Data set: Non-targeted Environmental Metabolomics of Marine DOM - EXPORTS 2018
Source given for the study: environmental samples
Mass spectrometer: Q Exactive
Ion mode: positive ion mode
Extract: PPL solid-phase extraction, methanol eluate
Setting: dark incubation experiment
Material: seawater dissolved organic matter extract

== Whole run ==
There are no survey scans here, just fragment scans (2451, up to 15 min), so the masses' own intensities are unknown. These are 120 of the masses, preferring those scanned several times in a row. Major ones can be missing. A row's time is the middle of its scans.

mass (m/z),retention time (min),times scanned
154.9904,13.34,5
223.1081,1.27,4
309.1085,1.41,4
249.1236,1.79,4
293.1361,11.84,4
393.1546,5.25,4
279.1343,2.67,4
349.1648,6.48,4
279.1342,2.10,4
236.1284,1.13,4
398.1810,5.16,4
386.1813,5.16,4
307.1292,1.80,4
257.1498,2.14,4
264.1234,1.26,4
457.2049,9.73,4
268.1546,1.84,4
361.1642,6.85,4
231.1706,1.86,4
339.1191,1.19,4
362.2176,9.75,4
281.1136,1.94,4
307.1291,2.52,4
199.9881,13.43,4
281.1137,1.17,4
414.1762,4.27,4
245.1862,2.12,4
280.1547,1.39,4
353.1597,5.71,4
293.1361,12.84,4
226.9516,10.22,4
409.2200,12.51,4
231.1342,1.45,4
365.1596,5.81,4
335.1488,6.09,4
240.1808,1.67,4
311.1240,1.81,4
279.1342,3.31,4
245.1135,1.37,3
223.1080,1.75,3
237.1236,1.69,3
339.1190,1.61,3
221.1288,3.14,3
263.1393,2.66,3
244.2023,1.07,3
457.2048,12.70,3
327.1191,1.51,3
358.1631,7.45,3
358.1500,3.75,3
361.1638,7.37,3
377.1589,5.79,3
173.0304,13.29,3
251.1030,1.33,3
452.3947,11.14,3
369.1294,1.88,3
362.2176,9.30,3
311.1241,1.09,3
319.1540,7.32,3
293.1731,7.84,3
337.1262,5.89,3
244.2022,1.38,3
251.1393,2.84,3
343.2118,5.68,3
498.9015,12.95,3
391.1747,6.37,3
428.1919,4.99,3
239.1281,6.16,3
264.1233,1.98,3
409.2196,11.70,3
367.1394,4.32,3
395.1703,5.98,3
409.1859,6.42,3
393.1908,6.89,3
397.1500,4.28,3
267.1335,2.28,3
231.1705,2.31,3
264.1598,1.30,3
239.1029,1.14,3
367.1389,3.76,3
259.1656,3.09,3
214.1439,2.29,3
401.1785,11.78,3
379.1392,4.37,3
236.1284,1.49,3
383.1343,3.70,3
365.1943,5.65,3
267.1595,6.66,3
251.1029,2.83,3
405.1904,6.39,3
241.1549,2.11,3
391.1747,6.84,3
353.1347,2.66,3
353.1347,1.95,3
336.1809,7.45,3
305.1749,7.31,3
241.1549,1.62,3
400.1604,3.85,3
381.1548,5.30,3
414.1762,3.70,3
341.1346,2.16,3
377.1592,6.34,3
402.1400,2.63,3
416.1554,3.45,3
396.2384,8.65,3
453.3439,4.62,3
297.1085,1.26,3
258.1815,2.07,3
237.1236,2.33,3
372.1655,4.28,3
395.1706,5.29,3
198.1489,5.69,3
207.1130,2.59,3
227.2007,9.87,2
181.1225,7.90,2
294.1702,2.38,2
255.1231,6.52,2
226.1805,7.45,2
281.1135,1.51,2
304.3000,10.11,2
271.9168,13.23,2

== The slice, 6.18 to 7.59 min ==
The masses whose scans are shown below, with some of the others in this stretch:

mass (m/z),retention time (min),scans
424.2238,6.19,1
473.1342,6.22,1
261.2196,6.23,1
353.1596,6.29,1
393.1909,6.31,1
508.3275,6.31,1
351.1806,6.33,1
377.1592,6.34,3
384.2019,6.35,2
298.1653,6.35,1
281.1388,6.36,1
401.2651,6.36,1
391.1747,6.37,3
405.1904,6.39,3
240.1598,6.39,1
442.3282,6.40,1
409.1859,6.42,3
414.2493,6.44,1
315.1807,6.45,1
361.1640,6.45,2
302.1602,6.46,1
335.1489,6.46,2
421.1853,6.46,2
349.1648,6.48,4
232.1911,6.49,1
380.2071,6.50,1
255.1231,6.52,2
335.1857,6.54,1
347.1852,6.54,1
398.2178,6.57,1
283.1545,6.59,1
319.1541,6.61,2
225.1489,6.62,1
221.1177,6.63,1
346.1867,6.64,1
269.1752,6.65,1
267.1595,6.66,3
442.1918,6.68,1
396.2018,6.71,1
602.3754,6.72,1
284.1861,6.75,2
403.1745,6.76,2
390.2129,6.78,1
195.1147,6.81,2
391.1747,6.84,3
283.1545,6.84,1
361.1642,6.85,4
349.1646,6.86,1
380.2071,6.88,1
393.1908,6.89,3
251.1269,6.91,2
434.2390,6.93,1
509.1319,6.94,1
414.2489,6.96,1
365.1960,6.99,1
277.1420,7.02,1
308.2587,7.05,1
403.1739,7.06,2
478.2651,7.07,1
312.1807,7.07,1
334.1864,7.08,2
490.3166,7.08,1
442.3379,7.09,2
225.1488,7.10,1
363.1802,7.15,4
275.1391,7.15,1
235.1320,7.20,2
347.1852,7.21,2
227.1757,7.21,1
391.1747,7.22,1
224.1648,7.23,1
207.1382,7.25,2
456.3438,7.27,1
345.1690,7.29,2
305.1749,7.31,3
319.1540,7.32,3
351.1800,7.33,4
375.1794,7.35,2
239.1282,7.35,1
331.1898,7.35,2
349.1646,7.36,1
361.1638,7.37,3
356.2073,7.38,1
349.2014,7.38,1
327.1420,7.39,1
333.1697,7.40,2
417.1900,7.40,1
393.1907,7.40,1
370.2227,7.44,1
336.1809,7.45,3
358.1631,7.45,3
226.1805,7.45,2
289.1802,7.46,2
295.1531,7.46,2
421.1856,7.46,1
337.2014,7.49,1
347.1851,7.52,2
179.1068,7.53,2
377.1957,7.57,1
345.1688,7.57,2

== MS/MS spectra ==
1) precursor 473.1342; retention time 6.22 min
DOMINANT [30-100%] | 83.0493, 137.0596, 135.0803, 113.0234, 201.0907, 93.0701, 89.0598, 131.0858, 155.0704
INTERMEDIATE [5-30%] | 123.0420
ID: Fragments with one fitting formula: 155.0704 C8H11O3+, 135.0803 C9H11O+, 131.0858 C10H11+, 113.0234 C5H5O3+, 93.0701 C7H9+, 89.0598 C4H9O2+, 83.0493 C5H7O+. Possible markers: 89.0598 (polyethylene glycol unit).

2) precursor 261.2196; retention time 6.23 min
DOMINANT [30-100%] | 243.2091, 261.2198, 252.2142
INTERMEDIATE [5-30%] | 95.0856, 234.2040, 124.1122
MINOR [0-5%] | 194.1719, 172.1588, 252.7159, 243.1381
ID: Mass differences fit H2O to 243.2091. Fragments with one fitting formula: 95.0856 C7H11+.

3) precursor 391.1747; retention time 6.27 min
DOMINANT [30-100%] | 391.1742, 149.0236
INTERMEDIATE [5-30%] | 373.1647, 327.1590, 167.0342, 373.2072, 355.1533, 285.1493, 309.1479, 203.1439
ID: Ion formula C21H27O7+; adduct and structure open.
Peaks:
149.0236 C8H5O3+
167.0342 C8H7O4+
203.1439 C14H19O+
285.1493 C18H21O3+
309.1479 C20H21O3+
327.1590 C20H23O4+
355.1533 C21H23O5+
373.1647 C21H25O6+
391.1742 C21H27O7+ precursor

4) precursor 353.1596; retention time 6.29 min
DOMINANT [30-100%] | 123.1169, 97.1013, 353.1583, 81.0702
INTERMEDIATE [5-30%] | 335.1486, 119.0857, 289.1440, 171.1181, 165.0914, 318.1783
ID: Ion C18H25O7+, likely [M+H]+ of C18H24O7; structure open.
Peaks:
81.0702 C6H9+
97.1013 C7H13+
119.0857 C9H11+
123.1169 C9H15+
165.0914 C10H13O2+
289.1440 C17H21O4+
335.1486 C18H23O6+
353.1583 C18H25O7+ precursor

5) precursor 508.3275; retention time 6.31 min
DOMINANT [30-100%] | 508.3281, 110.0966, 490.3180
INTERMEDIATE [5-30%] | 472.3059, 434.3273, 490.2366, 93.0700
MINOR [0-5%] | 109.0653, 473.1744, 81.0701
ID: Ion formula C28H46NO7+; adduct and structure open.
Peaks:
81.0701 C6H9+
93.0700 C7H9+
109.0653 C7H9O+
110.0966 C7H12N+
434.3273 C26H44NO4+
472.3059 C28H42NO5+
490.3180 C28H44NO6+
508.3281 C28H46NO7+ precursor

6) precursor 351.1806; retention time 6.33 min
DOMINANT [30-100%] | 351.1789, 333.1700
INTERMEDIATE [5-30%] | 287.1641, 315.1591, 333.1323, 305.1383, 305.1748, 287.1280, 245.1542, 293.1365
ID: Ion C19H27O6+, likely [M+H]+ of C19H26O6; structure open.
Peaks:
245.1542 C16H21O2+
287.1280 C17H19O4+
287.1641 C18H23O3+
305.1383 C17H21O5+
305.1748 C18H25O4+
315.1591 C19H23O4+
333.1700 C19H25O5+
351.1789 C19H27O6+ precursor

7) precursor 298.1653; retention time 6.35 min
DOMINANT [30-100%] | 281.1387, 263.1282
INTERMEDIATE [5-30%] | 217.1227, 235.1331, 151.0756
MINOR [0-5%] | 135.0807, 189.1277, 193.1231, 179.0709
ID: Ion C15H24NO5+, likely [M+NH4]+ of C15H20O5; structure open.
Peaks:
135.0807 C9H11O+
151.0756 C9H11O2+
189.1277 C13H17O+
217.1227 C14H17O2+
235.1331 C14H19O3+
263.1282 C15H19O4+
281.1387 C15H21O5+

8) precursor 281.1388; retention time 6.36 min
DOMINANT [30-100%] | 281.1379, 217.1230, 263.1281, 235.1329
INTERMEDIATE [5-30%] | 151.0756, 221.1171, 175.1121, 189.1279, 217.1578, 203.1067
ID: Comes out with scan 7, and together they fit one molecule, C15H20O5, as [M+NH4]+ there and [M+H]+ here. So this ion is probably C15H21O5+.
Peaks:
151.0756 C9H11O2+
175.1121 C12H15O+
189.1279 C13H17O+
203.1067 C13H15O2+
217.1230 C14H17O2+
221.1171 C13H17O3+
235.1329 C14H19O3+
263.1281 C15H19O4+
281.1379 C15H21O5+ precursor

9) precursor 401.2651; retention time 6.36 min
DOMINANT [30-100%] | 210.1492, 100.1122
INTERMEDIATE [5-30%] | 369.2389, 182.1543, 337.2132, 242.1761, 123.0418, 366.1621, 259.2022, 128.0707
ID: Ion C20H37N2O6+, likely [M+H]+ of C20H36N2O6; structure open.
Peaks:
100.1122 C6H14N+
128.0707 C6H10NO2+
182.1543 C11H20NO+
210.1492 C12H20NO2+
242.1761 C13H24NO3+
259.2022 C13H27N2O3+
337.2132 C18H29N2O4+
369.2389 C19H33N2O5+

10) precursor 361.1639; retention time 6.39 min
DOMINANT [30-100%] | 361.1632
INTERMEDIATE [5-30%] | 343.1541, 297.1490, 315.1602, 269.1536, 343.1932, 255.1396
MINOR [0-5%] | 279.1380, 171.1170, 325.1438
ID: Ion formula C20H25O6+; adduct and structure open.
Peaks:
171.1170 C13H15+
269.1536 C18H21O2+
279.1380 C19H19O2+
297.1490 C19H21O3+
315.1602 C19H23O4+
325.1438 C20H21O4+
343.1541 C20H23O5+
361.1632 C20H25O6+ precursor

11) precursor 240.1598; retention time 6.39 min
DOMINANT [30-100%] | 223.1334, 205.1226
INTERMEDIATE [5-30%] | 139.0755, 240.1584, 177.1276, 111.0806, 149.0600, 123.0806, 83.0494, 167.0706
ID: Ion formula C13H22NO3+; adduct and structure open.
Peaks:
83.0494 C5H7O+
111.0806 C7H11O+
139.0755 C8H11O2+
167.0706 C9H11O3+
177.1276 C12H17O+
205.1226 C13H17O2+
223.1334 C13H19O3+
240.1584 C13H22NO3+ precursor

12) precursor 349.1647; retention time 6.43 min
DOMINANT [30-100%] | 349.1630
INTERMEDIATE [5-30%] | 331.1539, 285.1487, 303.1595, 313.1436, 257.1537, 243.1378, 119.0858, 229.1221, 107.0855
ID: Ion formula C19H25O6+; adduct and structure open.
Peaks:
107.0855 C8H11+
119.0858 C9H11+
229.1221 C15H17O2+
243.1378 C16H19O2+
257.1537 C17H21O2+
285.1487 C18H21O3+
303.1595 C18H23O4+
313.1436 C19H21O4+
331.1539 C19H23O5+
349.1630 C19H25O6+ precursor

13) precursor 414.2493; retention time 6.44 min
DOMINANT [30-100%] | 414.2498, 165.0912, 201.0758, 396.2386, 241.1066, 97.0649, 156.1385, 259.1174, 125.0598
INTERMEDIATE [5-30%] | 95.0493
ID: Ion formula C21H36NO7+; adduct and structure open.
Peaks:
95.0493 C6H7O+
97.0649 C6H9O+
125.0598 C7H9O2+
156.1385 C9H18NO+
165.0912 C10H13O2+
201.0758 C9H13O5+
241.1066 C12H17O5+
259.1174 C12H19O6+
396.2386 C21H34NO6+
414.2498 C21H36NO7+ precursor

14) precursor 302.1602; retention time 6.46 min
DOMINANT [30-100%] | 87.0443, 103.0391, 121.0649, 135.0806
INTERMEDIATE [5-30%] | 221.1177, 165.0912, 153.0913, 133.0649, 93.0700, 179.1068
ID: Ion C14H24NO6+, likely [M+NH4]+ of C14H20O6; structure open.
Peaks:
87.0443 C4H7O2+
93.0700 C7H9+
103.0391 C4H7O3+
121.0649 C8H9O+
133.0649 C9H9O+
135.0806 C9H11O+
153.0913 C9H13O2+
165.0912 C10H13O2+
179.1068 C11H15O2+
221.1177 C13H17O3+

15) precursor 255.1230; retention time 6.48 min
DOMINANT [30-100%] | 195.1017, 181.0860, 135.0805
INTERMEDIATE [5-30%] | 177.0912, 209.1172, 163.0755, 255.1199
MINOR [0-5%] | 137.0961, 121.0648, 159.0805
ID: Ion C13H19O5+, likely [M+H]+ of C13H18O5; structure open.
Peaks:
135.0805 C9H11O+
137.0961 C9H13O+
163.0755 C10H11O2+
177.0912 C11H13O2+
181.0860 C10H13O3+
195.1017 C11H15O3+
209.1172 C12H17O3+

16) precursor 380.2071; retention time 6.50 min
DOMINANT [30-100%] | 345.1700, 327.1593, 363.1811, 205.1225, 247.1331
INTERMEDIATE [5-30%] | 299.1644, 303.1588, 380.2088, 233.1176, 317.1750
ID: Ion C20H30NO6+, likely [M+NH4]+ of C20H26O6; structure open.
Peaks:
205.1225 C13H17O2+
233.1176 C14H17O3+
247.1331 C15H19O3+
299.1644 C19H23O3+
303.1588 C18H23O4+
317.1750 C19H25O4+
327.1593 C20H23O4+
345.1700 C20H25O5+
363.1811 C20H27O6+
380.2088 C20H30NO6+ precursor

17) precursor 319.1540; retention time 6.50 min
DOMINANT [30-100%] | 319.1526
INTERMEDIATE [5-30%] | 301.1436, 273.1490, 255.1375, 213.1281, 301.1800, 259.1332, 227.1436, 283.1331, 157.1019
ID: Ion formula C18H23O5+; adduct and structure open.
Peaks:
157.1019 C12H13+
213.1281 C15H17O+
227.1436 C16H19O+
255.1375 C17H19O2+
259.1332 C16H19O3+
273.1490 C17H21O3+
283.1331 C18H19O3+
301.1436 C18H21O4+
319.1526 C18H23O5+ precursor

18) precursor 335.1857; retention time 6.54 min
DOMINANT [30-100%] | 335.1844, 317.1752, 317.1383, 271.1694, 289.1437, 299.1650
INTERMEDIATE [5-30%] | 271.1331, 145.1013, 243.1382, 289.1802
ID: Ion formula C19H27O5+; adduct and structure open.
Peaks:
145.1013 C11H13+
243.1382 C16H19O2+
271.1331 C17H19O3+
271.1694 C18H23O2+
289.1437 C17H21O4+
289.1802 C18H25O3+
299.1650 C19H23O3+
317.1752 C19H25O4+
335.1844 C19H27O5+ precursor

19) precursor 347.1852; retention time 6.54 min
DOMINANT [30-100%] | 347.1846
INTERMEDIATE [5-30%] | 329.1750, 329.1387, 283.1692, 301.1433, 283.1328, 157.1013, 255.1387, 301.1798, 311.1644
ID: Ion formula C20H27O5+; adduct and structure open.
Peaks:
157.1013 C12H13+
255.1387 C17H19O2+
283.1328 C18H19O3+
283.1692 C19H23O2+
301.1433 C18H21O4+
301.1798 C19H25O3+
311.1644 C20H23O3+
329.1750 C20H25O4+
347.1846 C20H27O5+ precursor

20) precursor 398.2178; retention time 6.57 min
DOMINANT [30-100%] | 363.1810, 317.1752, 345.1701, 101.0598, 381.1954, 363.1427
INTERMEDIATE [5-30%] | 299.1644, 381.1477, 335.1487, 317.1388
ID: Ion C20H32NO7+, likely [M+NH4]+ of C20H28O7; structure open.
Peaks:
101.0598 C5H9O2+
299.1644 C19H23O3+
317.1388 C18H21O5+
317.1752 C19H25O4+
335.1487 C18H23O6+
345.1701 C20H25O5+
363.1810 C20H27O6+

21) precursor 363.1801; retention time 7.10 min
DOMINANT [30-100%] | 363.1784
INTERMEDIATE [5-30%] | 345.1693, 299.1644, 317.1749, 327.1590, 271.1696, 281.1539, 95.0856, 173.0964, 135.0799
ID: Ion C20H27O6+, likely [M+H]+ of C20H26O6; structure open.
Peaks:
95.0856 C7H11+
135.0799 C9H11O+
173.0964 C12H13O+
271.1696 C18H23O2+
281.1539 C19H21O2+
299.1644 C19H23O3+
317.1749 C19H25O4+
327.1590 C20H23O4+
345.1693 C20H25O5+
363.1784 C20H27O6+ precursor

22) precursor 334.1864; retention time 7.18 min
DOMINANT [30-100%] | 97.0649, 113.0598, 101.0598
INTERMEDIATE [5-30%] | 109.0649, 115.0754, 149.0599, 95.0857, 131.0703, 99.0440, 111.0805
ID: Ion C15H28NO7+, likely [M+NH4]+ of C15H24O7; structure open.
Peaks:
95.0857 C7H11+
97.0649 C6H9O+
99.0440 C5H7O2+
101.0598 C5H9O2+
109.0649 C7H9O+
111.0805 C7H11O+
113.0598 C6H9O2+
115.0754 C6H11O2+
131.0703 C6H11O3+
149.0599 C9H9O2+

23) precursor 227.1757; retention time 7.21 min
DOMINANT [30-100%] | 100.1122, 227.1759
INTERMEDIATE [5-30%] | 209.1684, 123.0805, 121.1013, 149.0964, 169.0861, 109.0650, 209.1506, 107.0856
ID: Ion formula C12H23N2O2+; adduct and structure open.
Peaks:
100.1122 C6H14N+
107.0856 C8H11+
109.0650 C7H9O+
121.1013 C9H13+
149.0964 C10H13O+
227.1759 C12H23N2O2+ precursor

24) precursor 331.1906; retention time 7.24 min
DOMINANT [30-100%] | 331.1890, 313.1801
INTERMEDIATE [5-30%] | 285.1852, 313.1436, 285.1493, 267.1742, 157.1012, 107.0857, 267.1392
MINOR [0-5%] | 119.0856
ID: Ion formula C20H27O4+; adduct and structure open.
Peaks:
107.0857 C8H11+
119.0856 C9H11+
157.1012 C12H13+
267.1392 C18H19O2+
267.1742 C19H23O+
285.1493 C18H21O3+
285.1852 C19H25O2+
313.1801 C20H25O3+
331.1890 C20H27O4+ precursor

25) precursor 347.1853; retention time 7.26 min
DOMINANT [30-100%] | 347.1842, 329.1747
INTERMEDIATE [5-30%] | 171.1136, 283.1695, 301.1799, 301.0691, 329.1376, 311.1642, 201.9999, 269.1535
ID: Ion formula C20H27O5+; adduct and structure open.
Peaks:
269.1535 C18H21O2+
283.1695 C19H23O2+
301.1799 C19H25O3+
311.1642 C20H23O3+
329.1747 C20H25O4+
347.1842 C20H27O5+ precursor
Possible structures for C20H26O5 [M+H]+ (probability):
0.09 CC1CC2OC(=O)C3(C)CCCC(C)(C23)C12CC(=O)C1(C=COC1)O2
0.07 xerophilusin B, C=C1C(=O)C23C4OC5OC2(O)C(O)C2C(C)(C)CCCC52C3CCC14
0.03 C=C1C(=O)C23CC1CC(O)C2C1(C)CCCC2(C)C(=O)OC(C21)C3O
0.81 none of these

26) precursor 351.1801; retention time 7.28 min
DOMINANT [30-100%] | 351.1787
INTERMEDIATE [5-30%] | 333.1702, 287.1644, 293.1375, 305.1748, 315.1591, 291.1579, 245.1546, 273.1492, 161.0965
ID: Ion C19H27O6+, likely [M+H]+ of C19H26O6; structure open.
Peaks:
161.0965 C11H13O+
245.1546 C16H21O2+
273.1492 C17H21O3+
287.1644 C18H23O3+
293.1375 C16H21O5+
305.1748 C18H25O4+
315.1591 C19H23O4+
333.1702 C19H25O5+
351.1787 C19H27O6+ precursor

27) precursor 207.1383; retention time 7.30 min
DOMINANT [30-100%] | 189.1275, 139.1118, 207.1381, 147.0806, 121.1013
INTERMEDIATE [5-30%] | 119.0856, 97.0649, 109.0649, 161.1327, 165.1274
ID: Ion formula C13H19O2+; adduct and structure open.
Peaks:
97.0649 C6H9O+
109.0649 C7H9O+
119.0856 C9H11+
121.1013 C9H13+
139.1118 C9H15O+
147.0806 C10H11O+
161.1327 C12H17+
165.1274 C11H17O+
189.1275 C13H17O+
207.1381 C13H19O2+ precursor

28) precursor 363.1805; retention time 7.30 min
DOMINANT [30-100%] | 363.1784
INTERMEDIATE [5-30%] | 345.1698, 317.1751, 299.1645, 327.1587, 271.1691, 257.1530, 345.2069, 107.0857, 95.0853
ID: Ion C20H27O6+, likely [M+H]+ of C20H26O6; structure open.
Peaks:
95.0853 C7H11+
107.0857 C8H11+
257.1530 C17H21O2+
271.1691 C18H23O2+
299.1645 C19H23O3+
317.1751 C19H25O4+
327.1587 C20H23O4+
345.1698 C20H25O5+
363.1784 C20H27O6+ precursor

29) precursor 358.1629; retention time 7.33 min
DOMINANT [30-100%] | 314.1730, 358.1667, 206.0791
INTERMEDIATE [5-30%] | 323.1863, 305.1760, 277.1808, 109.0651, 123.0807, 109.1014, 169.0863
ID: Mass differences fit CO2 to 314.1730. Fragments with one fitting formula: 169.0863 C9H13O3+, 109.1014 C8H13+, 109.0651 C7H9O+.

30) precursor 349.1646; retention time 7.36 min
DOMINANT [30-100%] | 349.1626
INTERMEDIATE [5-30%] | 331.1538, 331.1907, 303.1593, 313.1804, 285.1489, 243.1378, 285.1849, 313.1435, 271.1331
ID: Mass differences fit H2O to 331.1538, 2 H2O to 313.1435, CH2O2 to 303.1593, CH2O2 + H2O to 285.1489.

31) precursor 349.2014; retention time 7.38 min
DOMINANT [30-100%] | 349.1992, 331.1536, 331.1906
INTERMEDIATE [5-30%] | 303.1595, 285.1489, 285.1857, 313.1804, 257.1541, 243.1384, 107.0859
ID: Mass differences fit H2O to 331.1906, 2 H2O to 313.1804, C2H6O to 303.1595, CH2O2 + H2O to 285.1857. Fragments with one fitting formula: 107.0859 C8H11+.

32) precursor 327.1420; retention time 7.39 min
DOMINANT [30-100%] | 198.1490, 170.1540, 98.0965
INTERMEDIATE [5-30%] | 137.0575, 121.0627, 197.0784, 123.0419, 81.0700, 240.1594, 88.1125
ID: Best ion formula, uncertain: C14H24NaO7+. This scan alone may not settle the call. Some main peaks are unassigned, so the spectrum may be mixed.

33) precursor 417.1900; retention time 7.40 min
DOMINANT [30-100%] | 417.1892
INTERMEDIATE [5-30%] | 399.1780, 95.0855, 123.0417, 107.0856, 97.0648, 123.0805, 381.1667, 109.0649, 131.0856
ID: Best ion formula, uncertain: C23H29O7+. This scan alone may not settle the call.
Peaks:
95.0855 C7H11+
97.0648 C6H9O+
107.0856 C8H11+
109.0649 C7H9O+
131.0856 C10H11+
417.1892 C23H29O7+ precursor

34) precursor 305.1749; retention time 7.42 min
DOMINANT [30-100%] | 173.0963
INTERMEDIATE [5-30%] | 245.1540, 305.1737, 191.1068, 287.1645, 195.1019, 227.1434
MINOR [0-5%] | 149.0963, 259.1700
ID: Ion formula C18H25O4+; adduct and structure open.
Peaks:
149.0963 C10H13O+
173.0963 C12H13O+
191.1068 C12H15O2+
195.1019 C11H15O3+
227.1434 C16H19O+
245.1540 C16H21O2+
287.1645 C18H23O3+
305.1737 C18H25O4+ precursor

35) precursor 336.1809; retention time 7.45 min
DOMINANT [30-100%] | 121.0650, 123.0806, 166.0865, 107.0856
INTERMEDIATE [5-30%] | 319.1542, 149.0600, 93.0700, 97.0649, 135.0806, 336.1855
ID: Ion formula C18H26NO5+; adduct and structure open.
Peaks:
93.0700 C7H9+
97.0649 C6H9O+
107.0856 C8H11+
121.0650 C8H9O+
135.0806 C9H11O+
149.0600 C9H9O2+
166.0865 C9H12NO2+
319.1542 C18H23O5+

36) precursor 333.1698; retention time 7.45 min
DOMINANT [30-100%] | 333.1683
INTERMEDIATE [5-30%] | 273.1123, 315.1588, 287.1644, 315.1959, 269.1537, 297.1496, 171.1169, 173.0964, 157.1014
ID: Ion formula C19H25O5+; adduct and structure open.
Peaks:
157.1014 C12H13+
171.1169 C13H15+
173.0964 C12H13O+
269.1537 C18H21O2+
273.1123 C16H17O4+
287.1644 C18H23O3+
297.1496 C19H21O3+
315.1588 C19H23O4+
333.1683 C19H25O5+ precursor

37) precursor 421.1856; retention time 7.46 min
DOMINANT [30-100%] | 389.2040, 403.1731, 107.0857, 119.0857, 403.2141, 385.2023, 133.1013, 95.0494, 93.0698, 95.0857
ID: Best ion formula, uncertain: C22H29O8+.
Peaks:
93.0698 C7H9+
95.0494 C6H7O+
95.0857 C7H11+
107.0857 C8H11+
119.0857 C9H11+
133.1013 C10H13+

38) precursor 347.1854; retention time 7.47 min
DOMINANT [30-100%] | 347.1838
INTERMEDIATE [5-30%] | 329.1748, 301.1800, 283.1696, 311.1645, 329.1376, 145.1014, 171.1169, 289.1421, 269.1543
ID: Ion formula C20H27O5+; adduct and structure open.
Peaks:
145.1014 C11H13+
171.1169 C13H15+
269.1543 C18H21O2+
283.1696 C19H23O2+
301.1800 C19H25O3+
311.1645 C20H23O3+
329.1748 C20H25O4+
347.1838 C20H27O5+ precursor

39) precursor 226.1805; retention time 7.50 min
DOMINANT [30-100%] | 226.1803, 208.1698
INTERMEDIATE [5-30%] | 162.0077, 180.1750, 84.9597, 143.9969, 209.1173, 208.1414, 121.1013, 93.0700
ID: Ion formula C13H24NO2+; adduct and structure open.
Peaks:
93.0700 C7H9+
121.1013 C9H13+
180.1750 C12H22N+
208.1698 C13H22NO+
226.1803 C13H24NO2+ precursor

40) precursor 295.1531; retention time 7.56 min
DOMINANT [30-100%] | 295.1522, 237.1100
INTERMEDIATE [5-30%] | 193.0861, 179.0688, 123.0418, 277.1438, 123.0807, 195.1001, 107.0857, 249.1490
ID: Fragments with one fitting formula: 107.0857 C8H11+.

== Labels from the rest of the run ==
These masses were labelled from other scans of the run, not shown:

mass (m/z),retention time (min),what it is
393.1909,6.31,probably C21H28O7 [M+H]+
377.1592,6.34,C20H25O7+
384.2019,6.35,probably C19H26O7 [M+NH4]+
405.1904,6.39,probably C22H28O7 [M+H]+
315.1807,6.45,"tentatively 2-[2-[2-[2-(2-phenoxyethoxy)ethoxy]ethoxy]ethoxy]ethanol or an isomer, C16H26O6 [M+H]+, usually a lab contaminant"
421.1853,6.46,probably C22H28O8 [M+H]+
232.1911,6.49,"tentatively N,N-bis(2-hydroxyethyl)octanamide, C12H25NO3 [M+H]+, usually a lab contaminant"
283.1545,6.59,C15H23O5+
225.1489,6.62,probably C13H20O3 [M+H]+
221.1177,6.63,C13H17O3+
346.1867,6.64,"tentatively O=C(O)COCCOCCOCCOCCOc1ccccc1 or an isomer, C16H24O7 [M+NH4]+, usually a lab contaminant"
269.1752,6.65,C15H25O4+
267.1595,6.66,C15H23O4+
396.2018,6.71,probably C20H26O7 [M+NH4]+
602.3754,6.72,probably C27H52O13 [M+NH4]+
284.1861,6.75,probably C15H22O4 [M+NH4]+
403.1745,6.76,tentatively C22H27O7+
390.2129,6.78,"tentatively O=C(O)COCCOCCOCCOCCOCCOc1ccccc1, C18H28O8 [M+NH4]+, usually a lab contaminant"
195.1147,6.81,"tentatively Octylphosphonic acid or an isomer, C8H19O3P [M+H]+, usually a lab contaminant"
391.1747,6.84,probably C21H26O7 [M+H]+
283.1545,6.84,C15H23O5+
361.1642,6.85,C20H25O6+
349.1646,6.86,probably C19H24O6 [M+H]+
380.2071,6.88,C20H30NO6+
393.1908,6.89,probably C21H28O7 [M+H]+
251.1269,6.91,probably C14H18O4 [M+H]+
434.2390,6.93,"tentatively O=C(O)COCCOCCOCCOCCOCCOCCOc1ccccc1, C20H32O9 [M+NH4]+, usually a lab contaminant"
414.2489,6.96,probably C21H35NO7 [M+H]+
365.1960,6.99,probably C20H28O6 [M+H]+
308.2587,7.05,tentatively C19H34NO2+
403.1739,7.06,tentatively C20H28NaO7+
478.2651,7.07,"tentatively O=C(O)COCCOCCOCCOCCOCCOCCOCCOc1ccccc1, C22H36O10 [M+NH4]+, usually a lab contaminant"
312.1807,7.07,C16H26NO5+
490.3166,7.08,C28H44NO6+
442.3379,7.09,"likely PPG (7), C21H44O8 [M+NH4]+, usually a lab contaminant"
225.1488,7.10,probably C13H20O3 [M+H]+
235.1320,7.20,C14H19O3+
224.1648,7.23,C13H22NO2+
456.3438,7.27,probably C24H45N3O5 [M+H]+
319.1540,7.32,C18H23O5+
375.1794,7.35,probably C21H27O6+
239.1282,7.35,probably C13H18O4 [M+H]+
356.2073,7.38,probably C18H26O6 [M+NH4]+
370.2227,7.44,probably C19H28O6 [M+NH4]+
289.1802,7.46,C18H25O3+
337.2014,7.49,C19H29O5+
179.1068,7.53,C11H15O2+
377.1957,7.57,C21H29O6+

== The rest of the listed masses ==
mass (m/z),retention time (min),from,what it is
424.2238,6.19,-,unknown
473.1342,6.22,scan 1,unknown
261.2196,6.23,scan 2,unknown
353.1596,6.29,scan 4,probably C18H24O7 [M+H]+
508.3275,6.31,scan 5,C28H46NO7+
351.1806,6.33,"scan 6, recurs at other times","probably C19H26O6 [M+H]+ (perhaps background, or a peak's tail)"
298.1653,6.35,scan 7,probably C15H20O5 [M+NH4]+
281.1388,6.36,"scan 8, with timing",probably [M+H]+ of the molecule that gives 298.1653 (C15H20O5)
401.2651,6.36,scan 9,probably C20H36N2O6 [M+H]+
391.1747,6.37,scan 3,C21H27O7+
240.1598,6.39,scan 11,C13H22NO3+
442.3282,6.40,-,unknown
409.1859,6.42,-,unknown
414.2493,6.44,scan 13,C21H36NO7+
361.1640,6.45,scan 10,C20H25O6+
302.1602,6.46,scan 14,"probably C14H20O6 [M+NH4]+, in a PEG-type series, so probably a contaminant"
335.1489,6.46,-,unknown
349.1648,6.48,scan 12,C19H25O6+
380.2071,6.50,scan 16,probably C20H26O6 [M+NH4]+
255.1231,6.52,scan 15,probably C13H18O5 [M+H]+
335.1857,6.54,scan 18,C19H27O5+
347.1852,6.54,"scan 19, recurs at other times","C20H27O5+ (perhaps background, or a peak's tail)"
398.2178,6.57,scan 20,probably C20H28O7 [M+NH4]+
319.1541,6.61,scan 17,C18H23O5+
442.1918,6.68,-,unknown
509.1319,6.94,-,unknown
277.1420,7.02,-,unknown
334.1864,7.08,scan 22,probably C15H24O7 [M+NH4]+
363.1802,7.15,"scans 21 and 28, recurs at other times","probably C20H26O6 [M+H]+ (perhaps background, or a peak's tail)"
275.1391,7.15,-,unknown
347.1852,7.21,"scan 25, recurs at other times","C20H27O5+ (perhaps background, or a peak's tail)"
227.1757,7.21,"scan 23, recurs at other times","C12H23N2O2+ (perhaps background, or a peak's tail)"
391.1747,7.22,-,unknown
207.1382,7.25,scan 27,C13H19O2+
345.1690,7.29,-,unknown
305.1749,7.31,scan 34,C18H25O4+
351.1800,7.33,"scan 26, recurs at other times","probably C19H26O6 [M+H]+ (perhaps background, or a peak's tail)"
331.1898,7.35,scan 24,C20H27O4+
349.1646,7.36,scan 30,unknown
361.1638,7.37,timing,probably [M+Na]+ of the molecule that gives 356.2073 (C18H26O6)
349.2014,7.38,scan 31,unknown
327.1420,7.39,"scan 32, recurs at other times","tentatively C14H24NaO7+ (the spectrum may be mixed) (perhaps background, or a peak's tail)"
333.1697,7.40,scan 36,C19H25O5+
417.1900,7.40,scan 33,tentatively C23H29O7+
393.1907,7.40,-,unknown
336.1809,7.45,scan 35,C18H26NO5+
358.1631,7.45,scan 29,unknown
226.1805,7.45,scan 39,C13H24NO2+
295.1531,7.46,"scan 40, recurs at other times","unknown (perhaps background, or a peak's tail)"
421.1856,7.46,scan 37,tentatively C22H29O8+
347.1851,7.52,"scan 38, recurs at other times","C20H27O5+ (perhaps background, or a peak's tail)"
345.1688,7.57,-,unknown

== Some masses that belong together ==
- At 6.35 min, 2 masses probably come from one molecule, C15H20O5: 298.1653 [M+NH4]+ and 281.1388 [M+H]+.
- At 7.38 min, 2 masses probably come from one molecule, C18H26O6: 356.2073 [M+NH4]+ and 361.1638 [M+Na]+.